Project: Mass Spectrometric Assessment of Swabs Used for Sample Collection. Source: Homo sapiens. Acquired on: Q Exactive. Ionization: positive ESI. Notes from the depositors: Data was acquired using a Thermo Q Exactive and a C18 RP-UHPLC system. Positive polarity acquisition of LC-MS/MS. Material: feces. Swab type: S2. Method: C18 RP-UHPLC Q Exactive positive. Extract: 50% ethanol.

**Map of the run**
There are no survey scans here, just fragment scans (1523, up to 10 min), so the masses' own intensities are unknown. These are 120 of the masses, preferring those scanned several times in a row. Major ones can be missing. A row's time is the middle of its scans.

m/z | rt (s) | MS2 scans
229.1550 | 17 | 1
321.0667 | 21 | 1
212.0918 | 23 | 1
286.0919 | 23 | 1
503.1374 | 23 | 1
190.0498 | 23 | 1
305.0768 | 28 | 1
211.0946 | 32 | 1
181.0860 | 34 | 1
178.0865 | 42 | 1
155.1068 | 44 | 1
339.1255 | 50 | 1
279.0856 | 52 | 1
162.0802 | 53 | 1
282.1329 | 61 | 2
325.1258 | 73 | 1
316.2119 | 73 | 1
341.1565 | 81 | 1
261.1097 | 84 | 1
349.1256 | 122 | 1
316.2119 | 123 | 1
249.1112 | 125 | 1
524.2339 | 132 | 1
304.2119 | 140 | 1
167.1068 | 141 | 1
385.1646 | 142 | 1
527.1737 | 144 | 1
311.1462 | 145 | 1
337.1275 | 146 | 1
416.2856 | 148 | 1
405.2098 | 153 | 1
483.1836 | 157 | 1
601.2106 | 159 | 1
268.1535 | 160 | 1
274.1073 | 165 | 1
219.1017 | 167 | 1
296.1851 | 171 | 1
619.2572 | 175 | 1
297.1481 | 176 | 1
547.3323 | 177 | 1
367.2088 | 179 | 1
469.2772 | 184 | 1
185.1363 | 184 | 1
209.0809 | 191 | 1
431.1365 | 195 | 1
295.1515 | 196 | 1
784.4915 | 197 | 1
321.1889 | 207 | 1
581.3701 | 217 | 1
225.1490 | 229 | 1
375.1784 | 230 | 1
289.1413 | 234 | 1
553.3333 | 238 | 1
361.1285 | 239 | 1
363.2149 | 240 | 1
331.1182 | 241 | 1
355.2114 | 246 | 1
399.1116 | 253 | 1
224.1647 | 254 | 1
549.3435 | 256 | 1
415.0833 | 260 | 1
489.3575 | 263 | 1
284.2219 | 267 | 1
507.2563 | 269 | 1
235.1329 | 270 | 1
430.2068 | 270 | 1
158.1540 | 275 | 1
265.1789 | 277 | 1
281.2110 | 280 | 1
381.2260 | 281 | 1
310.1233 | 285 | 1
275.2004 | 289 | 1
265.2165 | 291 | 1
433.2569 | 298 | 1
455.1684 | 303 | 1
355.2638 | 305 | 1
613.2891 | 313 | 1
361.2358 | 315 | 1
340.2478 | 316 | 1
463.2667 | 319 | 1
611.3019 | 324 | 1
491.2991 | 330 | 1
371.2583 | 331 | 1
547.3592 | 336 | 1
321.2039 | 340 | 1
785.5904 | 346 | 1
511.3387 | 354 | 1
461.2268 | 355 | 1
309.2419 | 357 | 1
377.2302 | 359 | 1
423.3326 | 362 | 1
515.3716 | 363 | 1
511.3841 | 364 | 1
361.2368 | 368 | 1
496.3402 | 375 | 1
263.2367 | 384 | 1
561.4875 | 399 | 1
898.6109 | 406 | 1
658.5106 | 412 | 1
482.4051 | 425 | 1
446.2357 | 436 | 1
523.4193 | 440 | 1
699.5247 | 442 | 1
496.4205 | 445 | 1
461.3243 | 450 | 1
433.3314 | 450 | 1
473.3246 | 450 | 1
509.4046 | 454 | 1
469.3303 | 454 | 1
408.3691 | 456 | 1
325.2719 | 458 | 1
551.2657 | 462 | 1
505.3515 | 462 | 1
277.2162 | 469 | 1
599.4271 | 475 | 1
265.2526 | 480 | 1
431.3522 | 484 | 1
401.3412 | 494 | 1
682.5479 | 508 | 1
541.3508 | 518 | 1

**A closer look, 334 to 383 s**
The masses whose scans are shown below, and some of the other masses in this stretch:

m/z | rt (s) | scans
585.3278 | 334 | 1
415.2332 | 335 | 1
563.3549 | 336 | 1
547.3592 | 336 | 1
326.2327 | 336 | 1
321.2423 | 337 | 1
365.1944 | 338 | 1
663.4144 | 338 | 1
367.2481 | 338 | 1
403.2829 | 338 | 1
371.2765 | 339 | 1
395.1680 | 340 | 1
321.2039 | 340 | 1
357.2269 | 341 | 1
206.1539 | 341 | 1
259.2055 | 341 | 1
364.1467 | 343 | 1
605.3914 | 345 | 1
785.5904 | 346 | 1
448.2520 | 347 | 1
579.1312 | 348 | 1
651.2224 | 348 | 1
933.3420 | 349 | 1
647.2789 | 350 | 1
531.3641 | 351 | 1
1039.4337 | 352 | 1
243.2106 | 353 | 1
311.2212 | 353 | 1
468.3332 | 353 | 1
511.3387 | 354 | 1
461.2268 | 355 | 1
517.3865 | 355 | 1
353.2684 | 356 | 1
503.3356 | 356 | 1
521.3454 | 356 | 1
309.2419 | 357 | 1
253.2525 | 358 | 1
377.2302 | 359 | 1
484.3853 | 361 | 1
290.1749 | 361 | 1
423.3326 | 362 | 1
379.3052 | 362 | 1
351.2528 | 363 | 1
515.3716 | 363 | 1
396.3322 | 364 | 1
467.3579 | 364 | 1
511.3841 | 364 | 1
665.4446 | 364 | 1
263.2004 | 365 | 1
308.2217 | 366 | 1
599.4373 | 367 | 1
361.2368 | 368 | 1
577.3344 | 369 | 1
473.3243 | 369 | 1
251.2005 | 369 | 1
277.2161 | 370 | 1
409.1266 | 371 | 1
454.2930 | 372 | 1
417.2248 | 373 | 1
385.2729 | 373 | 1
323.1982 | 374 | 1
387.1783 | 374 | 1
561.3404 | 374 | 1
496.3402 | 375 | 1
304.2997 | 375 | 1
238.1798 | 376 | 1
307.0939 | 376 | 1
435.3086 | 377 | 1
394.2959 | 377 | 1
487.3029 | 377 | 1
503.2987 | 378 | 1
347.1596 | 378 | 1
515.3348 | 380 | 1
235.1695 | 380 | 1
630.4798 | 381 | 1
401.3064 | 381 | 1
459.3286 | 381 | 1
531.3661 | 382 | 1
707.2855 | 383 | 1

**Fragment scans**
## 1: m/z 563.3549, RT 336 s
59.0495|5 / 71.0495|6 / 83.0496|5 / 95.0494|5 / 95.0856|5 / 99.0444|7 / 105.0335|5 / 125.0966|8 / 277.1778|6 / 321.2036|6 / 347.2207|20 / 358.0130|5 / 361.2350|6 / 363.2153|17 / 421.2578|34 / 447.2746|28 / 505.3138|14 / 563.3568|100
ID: Tentative composition C30H52NaO8+. Confidence 0.61.
Annotated peaks:
59.0495 C3H7O+
71.0495 C4H7O+
83.0496 C5H7O+
95.0494 C6H7O+
95.0856 C7H11+
99.0444 C5H7O2+
105.0335 C7H5O+
125.0966 C8H13O+
277.1778 C15H26NaO3+
321.2036 C17H30NaO4+
347.2207 C19H32NaO4+
361.2350 C20H34NaO4+
363.2153 C19H32NaO5+
505.3138 C27H46NaO7+
563.3568 C30H52NaO8+ precursor

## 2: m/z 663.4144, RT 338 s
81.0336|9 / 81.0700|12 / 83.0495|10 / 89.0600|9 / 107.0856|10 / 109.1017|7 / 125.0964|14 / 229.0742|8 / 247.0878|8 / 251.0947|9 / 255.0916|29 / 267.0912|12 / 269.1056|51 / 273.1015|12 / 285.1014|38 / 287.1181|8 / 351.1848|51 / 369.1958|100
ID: Small ions: 125.0964 C8H13O+, 109.1017 C8H13+, 107.0856 C8H11+, 89.0600 C4H9O2+, 83.0495 C5H7O+, 81.0700 C6H9+, 81.0336 C5H5O+.

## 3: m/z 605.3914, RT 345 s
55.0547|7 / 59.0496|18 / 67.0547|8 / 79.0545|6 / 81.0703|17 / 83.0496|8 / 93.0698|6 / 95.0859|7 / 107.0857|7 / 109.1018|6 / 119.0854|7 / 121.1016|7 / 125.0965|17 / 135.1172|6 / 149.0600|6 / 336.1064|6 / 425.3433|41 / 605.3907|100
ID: Candidate ion formulas, none certain: C31H57O11+, score 0.21. Small ions: 135.1172 C10H15+, 125.0965 C8H13O+, 121.1016 C9H13+, 119.0854 C9H11+, 109.1018 C8H13+, 107.0857 C8H11+, 95.0859 C7H11+, 93.0698 C7H9+, 83.0496 C5H7O+, 81.0703 C6H9+, 79.0545 C6H7+, 67.0547 C5H7+, 59.0496 C3H7O+, 55.0547 C4H7+.

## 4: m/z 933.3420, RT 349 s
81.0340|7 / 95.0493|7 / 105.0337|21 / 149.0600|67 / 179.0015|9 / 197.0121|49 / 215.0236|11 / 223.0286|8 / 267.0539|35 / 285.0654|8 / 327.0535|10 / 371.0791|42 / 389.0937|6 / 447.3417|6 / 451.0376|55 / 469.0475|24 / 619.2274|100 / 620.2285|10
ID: Small ions: 95.0493 C6H7O+, 81.0340 C5H5O+.

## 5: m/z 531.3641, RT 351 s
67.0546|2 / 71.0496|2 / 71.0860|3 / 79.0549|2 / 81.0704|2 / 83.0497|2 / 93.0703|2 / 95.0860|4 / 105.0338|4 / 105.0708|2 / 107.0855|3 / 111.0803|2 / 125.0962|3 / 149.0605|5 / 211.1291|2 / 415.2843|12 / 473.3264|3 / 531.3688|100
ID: Candidate ion formulas, none certain: C27H51N2O8+, score 0.33. Small ions: 125.0962 C8H13O+, 111.0803 C7H11O+, 107.0855 C8H11+, 95.0860 C7H11+, 93.0703 C7H9+, 83.0497 C5H7O+, 81.0704 C6H9+, 79.0549 C6H7+, 71.0860 C5H11+, 71.0496 C4H7O+, 67.0546 C5H7+.

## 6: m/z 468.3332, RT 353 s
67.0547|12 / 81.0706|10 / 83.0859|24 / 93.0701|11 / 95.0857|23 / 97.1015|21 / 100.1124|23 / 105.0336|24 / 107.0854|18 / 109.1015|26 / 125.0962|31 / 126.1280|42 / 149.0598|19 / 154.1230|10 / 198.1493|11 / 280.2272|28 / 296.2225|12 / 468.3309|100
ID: Tentative composition C26H46NO6+. Confidence 0.81.
Annotated peaks:
67.0547 C5H7+
81.0706 C6H9+
83.0859 C6H11+
93.0701 C7H9+
95.0857 C7H11+
97.1015 C7H13+
100.1124 C6H14N+
105.0336 C7H5O+
107.0854 C8H11+
109.1015 C8H13+
125.0962 C8H13O+
126.1280 C8H16N+
149.0598 C9H9O2+
154.1230 C9H16NO+
198.1493 C11H20NO2+
280.2272 C17H30NO2+
296.2225 C17H30NO3+
468.3309 C26H46NO6+ precursor

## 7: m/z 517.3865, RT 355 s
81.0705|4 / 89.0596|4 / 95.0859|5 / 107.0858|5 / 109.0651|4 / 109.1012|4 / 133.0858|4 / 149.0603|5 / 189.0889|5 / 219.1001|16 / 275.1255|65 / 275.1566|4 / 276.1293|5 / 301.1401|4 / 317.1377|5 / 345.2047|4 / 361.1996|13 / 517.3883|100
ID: Candidate ion formulas, none certain: C30H54NaO5+, score 0.11. Small ions: 109.1012 C8H13+, 109.0651 C7H9O+, 107.0858 C8H11+, 95.0859 C7H11+, 89.0596 C4H9O2+, 81.0705 C6H9+.

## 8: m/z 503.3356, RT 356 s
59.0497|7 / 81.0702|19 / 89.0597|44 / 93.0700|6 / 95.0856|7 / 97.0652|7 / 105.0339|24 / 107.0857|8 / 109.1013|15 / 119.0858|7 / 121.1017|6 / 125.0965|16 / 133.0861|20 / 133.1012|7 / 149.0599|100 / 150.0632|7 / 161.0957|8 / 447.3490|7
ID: The ion is C30H47O6+. A better scan would help confirm this. Confidence 0.93.
Annotated peaks:
59.0497 C3H7O+
81.0702 C6H9+
93.0700 C7H9+
95.0856 C7H11+
97.0652 C6H9O+
105.0339 C7H5O+
107.0857 C8H11+
109.1013 C8H13+
119.0858 C9H11+
121.1017 C9H13+
125.0965 C8H13O+
133.1012 C10H13+
149.0599 C9H9O2+
161.0957 C11H13O+
447.3490 C28H47O4+

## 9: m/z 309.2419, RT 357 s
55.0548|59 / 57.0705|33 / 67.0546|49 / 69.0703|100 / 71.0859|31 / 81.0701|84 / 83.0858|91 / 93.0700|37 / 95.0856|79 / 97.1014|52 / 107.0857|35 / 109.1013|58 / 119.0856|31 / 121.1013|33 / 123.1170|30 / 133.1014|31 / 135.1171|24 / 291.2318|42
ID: The ion is C19H33O3+. Confidence 1.00.
Annotated peaks:
55.0548 C4H7+
57.0705 C4H9+
67.0546 C5H7+
69.0703 C5H9+
71.0859 C5H11+
81.0701 C6H9+
83.0858 C6H11+
93.0700 C7H9+
95.0856 C7H11+
97.1014 C7H13+
107.0857 C8H11+
109.1013 C8H13+
119.0856 C9H11+
121.1013 C9H13+
123.1170 C9H15+
133.1014 C10H13+
135.1171 C10H15+
291.2318 C19H31O2+

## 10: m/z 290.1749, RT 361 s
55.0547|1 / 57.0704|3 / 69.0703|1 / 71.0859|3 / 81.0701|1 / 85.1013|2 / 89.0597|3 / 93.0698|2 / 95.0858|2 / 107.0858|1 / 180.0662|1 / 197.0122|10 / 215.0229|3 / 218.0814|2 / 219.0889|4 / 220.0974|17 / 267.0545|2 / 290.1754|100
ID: Tentative composition C17H24NO3+. Confidence 0.75.
Annotated peaks:
55.0547 C4H7+
57.0704 C4H9+
69.0703 C5H9+
71.0859 C5H11+
81.0701 C6H9+
85.1013 C6H13+
93.0698 C7H9+
95.0858 C7H11+
107.0858 C8H11+
180.0662 C9H10NO3+
218.0814 C12H12NO3+
219.0889 C12H13NO3+•
220.0974 C12H14NO3+
290.1754 C17H24NO3+ precursor

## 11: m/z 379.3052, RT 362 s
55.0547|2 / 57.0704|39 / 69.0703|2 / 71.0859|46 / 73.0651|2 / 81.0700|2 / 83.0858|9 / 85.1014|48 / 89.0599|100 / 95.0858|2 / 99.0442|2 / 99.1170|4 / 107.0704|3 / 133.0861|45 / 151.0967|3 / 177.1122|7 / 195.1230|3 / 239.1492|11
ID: The ion is C20H43O6+. Confidence 1.00. Class: Organooxygen compounds.
Annotated peaks:
57.0704 C4H9+
71.0859 C5H11+
83.0858 C6H11+
85.1014 C6H13+
89.0599 C4H9O2+
99.1170 C7H15+
133.0861 C6H13O3+
177.1122 C8H17O4+
239.1492 C10H23O6+

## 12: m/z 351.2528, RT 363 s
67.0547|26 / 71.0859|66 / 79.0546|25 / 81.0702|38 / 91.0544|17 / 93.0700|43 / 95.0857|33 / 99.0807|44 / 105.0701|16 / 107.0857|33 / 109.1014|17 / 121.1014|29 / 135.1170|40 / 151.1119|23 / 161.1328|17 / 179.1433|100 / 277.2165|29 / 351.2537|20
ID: The ion is C21H35O4+. Confidence 1.00.
Annotated peaks:
67.0547 C5H7+
71.0859 C5H11+
79.0546 C6H7+
81.0702 C6H9+
91.0544 C7H7+
93.0700 C7H9+
95.0857 C7H11+
99.0807 C6H11O+
105.0701 C8H9+
107.0857 C8H11+
109.1014 C8H13+
121.1014 C9H13+
135.1170 C10H15+
151.1119 C10H15O+
161.1328 C12H17+
179.1433 C12H19O+
277.2165 C18H29O2+
351.2537 C21H35O4+ precursor

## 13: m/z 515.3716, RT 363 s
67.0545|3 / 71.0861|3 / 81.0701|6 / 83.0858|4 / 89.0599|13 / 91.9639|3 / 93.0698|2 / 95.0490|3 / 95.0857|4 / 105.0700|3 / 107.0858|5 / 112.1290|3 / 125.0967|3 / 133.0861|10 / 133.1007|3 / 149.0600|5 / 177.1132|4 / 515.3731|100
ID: Small ions: 133.0861 C6H13O3+, 125.0967 C8H13O+, 107.0858 C8H11+, 105.0700 C8H9+, 95.0857 C7H11+, 95.0490 C6H7O+, 93.0698 C7H9+, 89.0599 C4H9O2+, 83.0858 C6H11+, 81.0701 C6H9+, 71.0861 C5H11+, 67.0545 C5H7+. Possible markers: 133.0861 (polyethylene glycol unit), 89.0599 (polyethylene glycol unit).

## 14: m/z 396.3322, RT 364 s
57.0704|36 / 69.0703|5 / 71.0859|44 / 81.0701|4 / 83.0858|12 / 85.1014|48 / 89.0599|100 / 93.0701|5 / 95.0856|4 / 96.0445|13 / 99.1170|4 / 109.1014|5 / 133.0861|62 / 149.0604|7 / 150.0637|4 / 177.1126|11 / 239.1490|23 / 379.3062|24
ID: [M+NH4]+ of C20H42O6; a weak lead is 2-[2-[2-[2-(2-decoxyethoxy)ethoxy]ethoxy]ethoxy]ethanol, CCCCCCCCCCOCCOCCOCCOCCOCCO or something close to it. Confidence 0.52. Class: Organooxygen compounds.
Annotated peaks:
57.0704 C4H9+
69.0703 C5H9+
71.0859 C5H11+
81.0701 C6H9+
83.0858 C6H11+
85.1014 C6H13+
89.0599 C4H9O2+
93.0701 C7H9+
95.0856 C7H11+
109.1014 C8H13+
133.0861 C6H13O3+
177.1126 C8H17O4+
239.1490 C10H23O6+
379.3062 C20H43O6+

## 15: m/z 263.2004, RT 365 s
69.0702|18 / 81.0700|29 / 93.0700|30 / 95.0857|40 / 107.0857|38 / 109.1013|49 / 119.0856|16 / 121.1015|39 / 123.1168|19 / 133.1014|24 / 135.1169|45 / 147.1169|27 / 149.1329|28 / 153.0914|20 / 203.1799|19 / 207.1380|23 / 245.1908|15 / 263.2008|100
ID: The ion is C17H27O2+. Confidence 1.00.
Annotated peaks:
69.0702 C5H9+
81.0700 C6H9+
93.0700 C7H9+
95.0857 C7H11+
107.0857 C8H11+
109.1013 C8H13+
119.0856 C9H11+
121.1015 C9H13+
123.1168 C9H15+
133.1014 C10H13+
135.1169 C10H15+
147.1169 C11H15+
149.1329 C11H17+
153.0914 C9H13O2+
203.1799 C15H23+
207.1380 C13H19O2+
245.1908 C17H25O+
263.2008 C17H27O2+ precursor

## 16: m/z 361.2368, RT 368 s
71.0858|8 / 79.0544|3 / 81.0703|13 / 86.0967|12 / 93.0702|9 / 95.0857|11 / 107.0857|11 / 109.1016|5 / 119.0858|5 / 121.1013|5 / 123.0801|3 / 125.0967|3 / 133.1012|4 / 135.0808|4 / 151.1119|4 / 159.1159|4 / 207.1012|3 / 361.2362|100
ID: Small ions: 151.1119 C10H15O+, 135.0808 C9H11O+, 133.1012 C10H13+, 125.0967 C8H13O+, 121.1013 C9H13+, 119.0858 C9H11+, 109.1016 C8H13+, 107.0857 C8H11+, 95.0857 C7H11+, 93.0702 C7H9+, 86.0967 C5H12N+, 81.0703 C6H9+, 79.0544 C6H7+, 71.0858 C5H11+. Possible markers: 86.0967 (leucine or isoleucine immonium).

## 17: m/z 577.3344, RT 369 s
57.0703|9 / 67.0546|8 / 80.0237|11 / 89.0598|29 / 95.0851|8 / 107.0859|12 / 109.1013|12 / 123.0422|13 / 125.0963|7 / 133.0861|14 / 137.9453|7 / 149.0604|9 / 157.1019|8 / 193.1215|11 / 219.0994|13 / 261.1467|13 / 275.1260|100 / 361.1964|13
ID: Ion C30H50NaO9+, likely [M+Na]+ of C30H50O9; structure open. Confidence 0.79.
Annotated peaks:
57.0703 C4H9+
67.0546 C5H7+
89.0598 C4H9O2+
95.0851 C7H11+
107.0859 C8H11+
109.1013 C8H13+
123.0422 C5H8NaO2+
125.0963 C8H13O+
133.0861 C6H13O3+
149.0604 C9H9O2+
157.1019 C12H13+
219.0994 C11H16NaO3+
261.1467 C14H22NaO3+
275.1260 C14H20NaO4+

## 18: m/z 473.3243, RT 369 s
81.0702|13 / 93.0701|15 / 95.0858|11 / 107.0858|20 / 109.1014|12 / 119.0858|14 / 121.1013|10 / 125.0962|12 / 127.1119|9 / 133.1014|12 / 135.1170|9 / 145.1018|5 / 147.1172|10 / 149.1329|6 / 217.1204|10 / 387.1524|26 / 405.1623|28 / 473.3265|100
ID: Small ions: 149.1329 C11H17+, 147.1172 C11H15+, 145.1018 C11H13+, 135.1170 C10H15+, 133.1014 C10H13+, 127.1119 C8H15O+, 125.0962 C8H13O+, 121.1013 C9H13+, 119.0858 C9H11+, 109.1014 C8H13+, 107.0858 C8H11+, 95.0858 C7H11+, 93.0701 C7H9+, 81.0702 C6H9+.

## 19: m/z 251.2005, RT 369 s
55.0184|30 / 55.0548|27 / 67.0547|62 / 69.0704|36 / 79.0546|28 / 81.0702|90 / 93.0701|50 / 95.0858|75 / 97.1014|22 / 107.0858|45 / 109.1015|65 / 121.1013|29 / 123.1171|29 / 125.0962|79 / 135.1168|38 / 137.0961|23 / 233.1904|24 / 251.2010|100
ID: The ion is C16H27O2+. Confidence 1.00.
Annotated peaks:
55.0184 C3H3O+
55.0548 C4H7+
67.0547 C5H7+
69.0704 C5H9+
79.0546 C6H7+
81.0702 C6H9+
93.0701 C7H9+
95.0858 C7H11+
97.1014 C7H13+
107.0858 C8H11+
109.1015 C8H13+
121.1013 C9H13+
123.1171 C9H15+
125.0962 C8H13O+
135.1168 C10H15+
137.0961 C9H13O+
233.1904 C16H25O+
251.2010 C16H27O2+ precursor

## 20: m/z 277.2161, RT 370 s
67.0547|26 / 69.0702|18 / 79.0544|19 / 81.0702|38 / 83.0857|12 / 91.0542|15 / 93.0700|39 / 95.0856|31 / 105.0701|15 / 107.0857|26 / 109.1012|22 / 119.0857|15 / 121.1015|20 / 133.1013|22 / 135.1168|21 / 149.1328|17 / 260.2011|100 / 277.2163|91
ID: The ion is C18H29O2+. Confidence 1.00. Class: Fatty Acyls.
Annotated peaks:
67.0547 C5H7+
69.0702 C5H9+
79.0544 C6H7+
81.0702 C6H9+
83.0857 C6H11+
91.0542 C7H7+
93.0700 C7H9+
95.0856 C7H11+
105.0701 C8H9+
107.0857 C8H11+
109.1012 C8H13+
119.0857 C9H11+
121.1015 C9H13+
133.1013 C10H13+
135.1168 C10H15+
149.1328 C11H17+
277.2163 C18H29O2+ precursor

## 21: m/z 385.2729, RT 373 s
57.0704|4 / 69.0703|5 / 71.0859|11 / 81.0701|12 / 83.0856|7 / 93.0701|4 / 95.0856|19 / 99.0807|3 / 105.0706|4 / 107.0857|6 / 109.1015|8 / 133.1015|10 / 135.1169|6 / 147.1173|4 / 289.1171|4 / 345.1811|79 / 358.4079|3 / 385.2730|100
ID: Small ions: 135.1169 C10H15+, 133.1015 C10H13+, 109.1015 C8H13+, 107.0857 C8H11+, 105.0706 C8H9+, 95.0856 C7H11+, 93.0701 C7H9+, 83.0856 C6H11+, 81.0701 C6H9+, 71.0859 C5H11+, 69.0703 C5H9+.

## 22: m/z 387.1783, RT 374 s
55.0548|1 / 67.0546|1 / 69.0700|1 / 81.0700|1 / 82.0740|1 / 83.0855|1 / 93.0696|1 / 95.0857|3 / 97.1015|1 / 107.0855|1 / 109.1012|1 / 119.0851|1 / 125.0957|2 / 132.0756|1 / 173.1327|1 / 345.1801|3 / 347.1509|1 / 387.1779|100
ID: Tentative composition C20H28NaO6+. Confidence 0.70.
Annotated peaks:
55.0548 C4H7+
67.0546 C5H7+
69.0700 C5H9+
81.0700 C6H9+
83.0855 C6H11+
93.0696 C7H9+
95.0857 C7H11+
97.1015 C7H13+
107.0855 C8H11+
109.1012 C8H13+
119.0851 C9H11+
125.0957 C8H13O+
173.1327 C13H17+
387.1779 C20H28NaO6+ precursor

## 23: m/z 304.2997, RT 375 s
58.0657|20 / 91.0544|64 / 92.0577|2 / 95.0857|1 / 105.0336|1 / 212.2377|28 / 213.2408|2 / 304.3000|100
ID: Benzododecinium, CCCCCCCCCCCC[N+](C)(C)Cc1ccccc1 or a close isomer (C21H38N, [M]+). Confidence 0.97. Class: Benzene and substituted derivatives.
Annotated peaks:
58.0657 C3H8N+
91.0544 C7H7+
212.2377 C14H30N+
304.3000 C21H38N+ precursor

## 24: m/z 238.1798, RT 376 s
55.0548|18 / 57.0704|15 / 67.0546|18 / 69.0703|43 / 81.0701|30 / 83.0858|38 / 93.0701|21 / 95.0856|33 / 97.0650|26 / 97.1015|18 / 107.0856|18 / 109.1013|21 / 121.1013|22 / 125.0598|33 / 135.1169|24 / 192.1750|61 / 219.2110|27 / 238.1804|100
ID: Ion C14H24NO2+, likely [M+H]+ of C14H23NO2; structure open. Confidence 0.97.
Annotated peaks:
55.0548 C4H7+
57.0704 C4H9+
67.0546 C5H7+
69.0703 C5H9+
81.0701 C6H9+
83.0858 C6H11+
93.0701 C7H9+
95.0856 C7H11+
97.0650 C6H9O+
97.1015 C7H13+
107.0856 C8H11+
109.1013 C8H13+
121.1013 C9H13+
125.0598 C7H9O2+
135.1169 C10H15+
192.1750 C13H22N+
238.1804 C14H24NO2+ precursor

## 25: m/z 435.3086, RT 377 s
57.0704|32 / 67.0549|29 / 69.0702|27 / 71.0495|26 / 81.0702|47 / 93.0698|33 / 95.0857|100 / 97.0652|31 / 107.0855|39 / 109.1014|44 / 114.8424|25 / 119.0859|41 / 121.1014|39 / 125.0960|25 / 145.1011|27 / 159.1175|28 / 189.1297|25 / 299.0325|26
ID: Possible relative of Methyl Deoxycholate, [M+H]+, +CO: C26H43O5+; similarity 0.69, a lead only. Candidate ion formulas, none certain: C24H44NaO5+, score 0.09. Small ions: 159.1175 C12H15+, 145.1011 C11H13+, 125.0960 C8H13O+, 121.1014 C9H13+, 119.0859 C9H11+, 109.1014 C8H13+, 107.0855 C8H11+, 97.0652 C6H9O+, 95.0857 C7H11+, 93.0698 C7H9+, 81.0702 C6H9+, 71.0495 C4H7O+, 69.0702 C5H9+, 67.0549 C5H7+, 57.0704 C4H9+.

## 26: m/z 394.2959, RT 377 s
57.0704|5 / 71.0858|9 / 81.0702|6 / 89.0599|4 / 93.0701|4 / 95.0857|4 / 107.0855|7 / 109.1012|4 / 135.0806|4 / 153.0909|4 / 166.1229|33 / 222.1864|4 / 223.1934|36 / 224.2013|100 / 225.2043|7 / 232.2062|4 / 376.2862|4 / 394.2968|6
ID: Tentative composition C23H40NO4+. Confidence 0.88.
Annotated peaks:
57.0704 C4H9+
71.0858 C5H11+
81.0702 C6H9+
95.0857 C7H11+
107.0855 C8H11+
109.1012 C8H13+
153.0909 C9H13O2+
166.1229 C10H16NO+
222.1864 C14H24NO+
224.2013 C14H26NO+
232.2062 C16H26N+
376.2862 C23H38NO3+
394.2968 C23H40NO4+ precursor

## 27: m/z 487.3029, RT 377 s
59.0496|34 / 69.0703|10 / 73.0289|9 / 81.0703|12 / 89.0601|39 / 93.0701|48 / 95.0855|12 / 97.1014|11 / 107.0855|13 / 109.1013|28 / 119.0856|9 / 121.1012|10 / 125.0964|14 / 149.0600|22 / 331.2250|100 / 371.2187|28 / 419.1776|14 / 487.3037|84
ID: Tentative composition C27H44NaO6+. Confidence 0.59.
Annotated peaks:
59.0496 C3H7O+
69.0703 C5H9+
73.0289 C3H5O2+
81.0703 C6H9+
93.0701 C7H9+
95.0855 C7H11+
97.1014 C7H13+
107.0855 C8H11+
109.1013 C8H13+
119.0856 C9H11+
121.1012 C9H13+
125.0964 C8H13O+
149.0600 C9H9O2+
331.2250 C19H32NaO3+
371.2187 C21H32NaO4+
487.3037 C27H44NaO6+ precursor

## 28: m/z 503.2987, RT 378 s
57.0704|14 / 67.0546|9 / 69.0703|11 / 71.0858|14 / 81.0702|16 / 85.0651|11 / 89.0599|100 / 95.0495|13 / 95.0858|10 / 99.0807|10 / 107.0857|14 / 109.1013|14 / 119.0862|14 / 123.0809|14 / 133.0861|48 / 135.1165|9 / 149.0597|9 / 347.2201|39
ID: Candidate ion formulas, none certain: C27H44NaO7+, score 0.16. Small ions: 135.1165 C10H15+, 133.0861 C6H13O3+, 123.0809 C8H11O+, 119.0862 C9H11+, 109.1013 C8H13+, 107.0857 C8H11+, 99.0807 C6H11O+, 95.0858 C7H11+, 95.0495 C6H7O+, 89.0599 C4H9O2+, 85.0651 C5H9O+, 81.0702 C6H9+, 71.0858 C5H11+, 69.0703 C5H9+, 67.0546 C5H7+, 57.0704 C4H9+. Possible markers: 133.0861 (polyethylene glycol unit), 89.0599 (polyethylene glycol unit).

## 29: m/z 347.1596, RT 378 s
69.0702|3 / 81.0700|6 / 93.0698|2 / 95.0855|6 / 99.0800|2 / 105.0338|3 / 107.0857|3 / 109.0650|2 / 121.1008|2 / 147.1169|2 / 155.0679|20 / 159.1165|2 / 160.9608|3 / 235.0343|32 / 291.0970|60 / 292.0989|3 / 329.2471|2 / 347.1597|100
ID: Ion C14H29NaO6P+, likely [M+Na]+ of C14H29O6P; structure open. Confidence 0.95.
Annotated peaks:
69.0702 C5H9+
81.0700 C6H9+
95.0855 C7H11+
105.0338 C7H5O+
107.0857 C8H11+
121.1008 C9H13+
155.0679 C6H12NaO3+
160.9608 C2H3NaO5P+
235.0343 C6H13NaO6P+
291.0970 C10H21NaO6P+
347.1597 C14H29NaO6P+ precursor
Chance of each structure for C14H29O6P [M+Na]+:
CCCCOC(=O)COP(=O)(OCCCC)OCCCC (in silico), p=17%
something else, p=83%

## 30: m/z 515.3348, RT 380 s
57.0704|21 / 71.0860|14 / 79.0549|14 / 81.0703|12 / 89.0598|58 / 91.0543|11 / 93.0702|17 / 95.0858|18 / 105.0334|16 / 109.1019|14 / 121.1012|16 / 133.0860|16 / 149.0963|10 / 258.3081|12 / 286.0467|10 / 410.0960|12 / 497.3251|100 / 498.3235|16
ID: Ion C29H48NaO6+, likely [M+Na]+ of C29H48O6; structure open. Confidence 0.91.
Annotated peaks:
57.0704 C4H9+
71.0860 C5H11+
79.0549 C6H7+
81.0703 C6H9+
91.0543 C7H7+
93.0702 C7H9+
95.0858 C7H11+
105.0334 C7H5O+
109.1019 C8H13+
121.1012 C9H13+
149.0963 C10H13O+
497.3251 C29H46NaO5+

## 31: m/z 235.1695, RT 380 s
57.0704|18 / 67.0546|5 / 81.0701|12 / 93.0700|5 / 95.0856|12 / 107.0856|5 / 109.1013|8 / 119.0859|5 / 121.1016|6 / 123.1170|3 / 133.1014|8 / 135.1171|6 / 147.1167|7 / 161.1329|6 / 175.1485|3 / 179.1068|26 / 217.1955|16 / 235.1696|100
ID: Ion C15H23O2+, likely [M+H]+ of C15H22O2; structure open. Confidence 0.98.
Annotated peaks:
57.0704 C4H9+
67.0546 C5H7+
81.0701 C6H9+
93.0700 C7H9+
95.0856 C7H11+
107.0856 C8H11+
109.1013 C8H13+
119.0859 C9H11+
121.1016 C9H13+
123.1170 C9H15+
133.1014 C10H13+
135.1171 C10H15+
147.1167 C11H15+
161.1329 C12H17+
175.1485 C13H19+
179.1068 C11H15O2+
235.1696 C15H23O2+ precursor
Chance of each structure for C15H22O2 [M+H]+:
3,5-Ditert-butyl-4-hydroxybenzaldehyde, CC(C)(C)c1cc(C=O)cc(C(C)(C)C)c1O, p=22%
3,5-Di-tert-butylsalicylaldehyde, CC(C)(C)c1cc(C=O)c(O)c(C(C)(C)C)c1, p=13%
3,5-Di-tert-butylbenzoic acid, CC(C)(C)c1cc(C(=O)O)cc(C(C)(C)C)c1, p=4%
something else, p=61%

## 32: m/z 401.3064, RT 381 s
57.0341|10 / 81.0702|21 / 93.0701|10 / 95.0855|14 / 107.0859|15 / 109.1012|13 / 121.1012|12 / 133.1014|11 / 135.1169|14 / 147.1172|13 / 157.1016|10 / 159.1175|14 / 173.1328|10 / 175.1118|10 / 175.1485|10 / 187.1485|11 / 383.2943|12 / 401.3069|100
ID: Level 3: related to the [M+H-H2O]+ ion of Obeticholic acid, CCC1C(O)C2C3CCC(C(C)CCC(=O)O)C3(C)CCC2C2(C)CCC(O)CC12, with -H2 (-2.0157 Da). That gives C26H41O3+. The scaffold is a hypothesis.
Annotated peaks:
81.0702 C6H9+
93.0701 C7H9+
95.0855 C7H11+
107.0859 C8H11+
109.1012 C8H13+
121.1012 C9H13+
133.1014 C10H13+
135.1169 C10H15+
147.1172 C11H15+
157.1016 C12H13+
159.1175 C12H15+
173.1328 C13H17+
175.1118 C12H15O+
175.1485 C13H19+
187.1485 C14H19+
401.3069 C26H41O3+ precursor

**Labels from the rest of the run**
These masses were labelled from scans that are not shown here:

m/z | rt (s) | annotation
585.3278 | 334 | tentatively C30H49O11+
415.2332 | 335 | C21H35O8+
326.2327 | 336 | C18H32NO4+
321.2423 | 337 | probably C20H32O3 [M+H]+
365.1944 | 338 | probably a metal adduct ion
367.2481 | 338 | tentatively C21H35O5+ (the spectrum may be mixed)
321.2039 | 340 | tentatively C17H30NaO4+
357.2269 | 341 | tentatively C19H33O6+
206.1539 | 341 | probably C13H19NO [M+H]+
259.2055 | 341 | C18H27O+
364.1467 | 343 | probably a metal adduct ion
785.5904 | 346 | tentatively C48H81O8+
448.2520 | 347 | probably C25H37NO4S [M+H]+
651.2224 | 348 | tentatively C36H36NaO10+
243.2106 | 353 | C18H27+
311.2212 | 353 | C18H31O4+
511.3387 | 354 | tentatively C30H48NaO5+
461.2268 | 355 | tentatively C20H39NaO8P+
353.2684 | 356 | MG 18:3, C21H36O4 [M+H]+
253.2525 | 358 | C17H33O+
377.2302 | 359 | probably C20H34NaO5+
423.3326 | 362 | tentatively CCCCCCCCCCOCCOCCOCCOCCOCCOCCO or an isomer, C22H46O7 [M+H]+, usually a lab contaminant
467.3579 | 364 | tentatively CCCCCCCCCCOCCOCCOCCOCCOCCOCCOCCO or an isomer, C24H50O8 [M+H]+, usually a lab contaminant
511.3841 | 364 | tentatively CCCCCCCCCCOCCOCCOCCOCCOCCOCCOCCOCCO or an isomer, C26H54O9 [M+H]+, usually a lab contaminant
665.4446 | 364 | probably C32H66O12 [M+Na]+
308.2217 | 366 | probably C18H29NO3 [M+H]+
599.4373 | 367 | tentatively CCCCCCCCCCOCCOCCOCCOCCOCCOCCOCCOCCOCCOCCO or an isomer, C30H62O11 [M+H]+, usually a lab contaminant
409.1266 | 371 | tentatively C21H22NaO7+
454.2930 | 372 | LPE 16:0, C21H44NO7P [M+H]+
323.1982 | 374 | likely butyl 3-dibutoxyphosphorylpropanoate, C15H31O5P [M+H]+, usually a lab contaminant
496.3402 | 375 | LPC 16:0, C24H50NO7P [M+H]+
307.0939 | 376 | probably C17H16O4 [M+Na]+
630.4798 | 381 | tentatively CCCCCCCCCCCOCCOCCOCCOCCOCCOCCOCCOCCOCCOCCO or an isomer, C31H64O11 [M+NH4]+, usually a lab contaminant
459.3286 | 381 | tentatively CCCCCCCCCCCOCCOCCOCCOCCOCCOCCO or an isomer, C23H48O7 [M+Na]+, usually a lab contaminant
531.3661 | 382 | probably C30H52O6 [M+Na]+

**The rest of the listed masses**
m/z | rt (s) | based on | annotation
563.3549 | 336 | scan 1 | tentatively C30H52NaO8+
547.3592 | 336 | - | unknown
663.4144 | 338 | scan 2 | unknown
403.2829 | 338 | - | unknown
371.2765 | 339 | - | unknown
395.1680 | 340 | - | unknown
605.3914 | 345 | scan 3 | unknown
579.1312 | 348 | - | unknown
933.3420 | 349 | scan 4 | unknown
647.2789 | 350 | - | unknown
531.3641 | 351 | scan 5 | unknown
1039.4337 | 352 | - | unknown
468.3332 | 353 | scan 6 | tentatively C26H46NO6+
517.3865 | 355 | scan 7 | unknown
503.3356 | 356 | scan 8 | probably C30H47O6+
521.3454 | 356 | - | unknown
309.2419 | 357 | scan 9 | C19H33O3+
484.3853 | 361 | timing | probably [M+NH4]+ of the molecule that gives 467.3579 (tentatively CCCCCCCCCCOCCOCCOCCOCCOCCOCCOCCO or an isomer), usually a lab contaminant
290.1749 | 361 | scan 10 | tentatively C17H24NO3+
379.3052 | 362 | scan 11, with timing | probably [M+H]+ of the molecule that gives 396.3322 (C20H42O6), usually a lab contaminant
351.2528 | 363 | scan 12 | C21H35O4+
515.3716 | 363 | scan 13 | unknown
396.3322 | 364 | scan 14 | tentatively 2-[2-[2-[2-(2-decoxyethoxy)ethoxy]ethoxy]ethoxy]ethanol or an isomer, C20H42O6 [M+NH4]+, usually a lab contaminant
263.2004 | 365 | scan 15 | C17H27O2+
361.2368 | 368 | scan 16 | unknown
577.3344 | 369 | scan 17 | probably C30H50O9 [M+Na]+
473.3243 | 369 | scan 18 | unknown
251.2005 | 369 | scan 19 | C16H27O2+
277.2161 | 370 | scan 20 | C18H29O2+
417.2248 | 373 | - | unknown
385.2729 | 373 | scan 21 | unknown
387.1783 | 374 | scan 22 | tentatively C20H28NaO6+
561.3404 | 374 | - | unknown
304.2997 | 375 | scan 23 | Benzododecinium or an isomer, C21H38N [M]+, usually a lab contaminant
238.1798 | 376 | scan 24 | probably C14H23NO2 [M+H]+
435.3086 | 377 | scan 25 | unknown
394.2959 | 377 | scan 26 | tentatively C23H40NO4+
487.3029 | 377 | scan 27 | tentatively C27H44NaO6+
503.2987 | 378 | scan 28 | unknown
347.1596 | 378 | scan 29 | probably C14H29O6P [M+Na]+
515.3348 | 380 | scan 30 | probably C29H48O6 [M+Na]+
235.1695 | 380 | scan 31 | probably C15H22O2 [M+H]+
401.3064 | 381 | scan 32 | C26H41O3+
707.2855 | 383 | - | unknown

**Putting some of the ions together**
- At 364 s, 2 masses probably come from one molecule, tentatively 2-[2-[2-[2-(2-decoxyethoxy)ethoxy]ethoxy]ethoxy]ethanol or an isomer (C20H42O6), usually a lab contaminant: 396.3322 [M+NH4]+ and 379.3052 [M+H]+.
- At 364 s, 2 masses probably come from one molecule, tentatively CCCCCCCCCCOCCOCCOCCOCCOCCOCCOCCO or an isomer (C24H50O8), usually a lab contaminant: 467.3579 [M+H]+ and 484.3853 [M+NH4]+.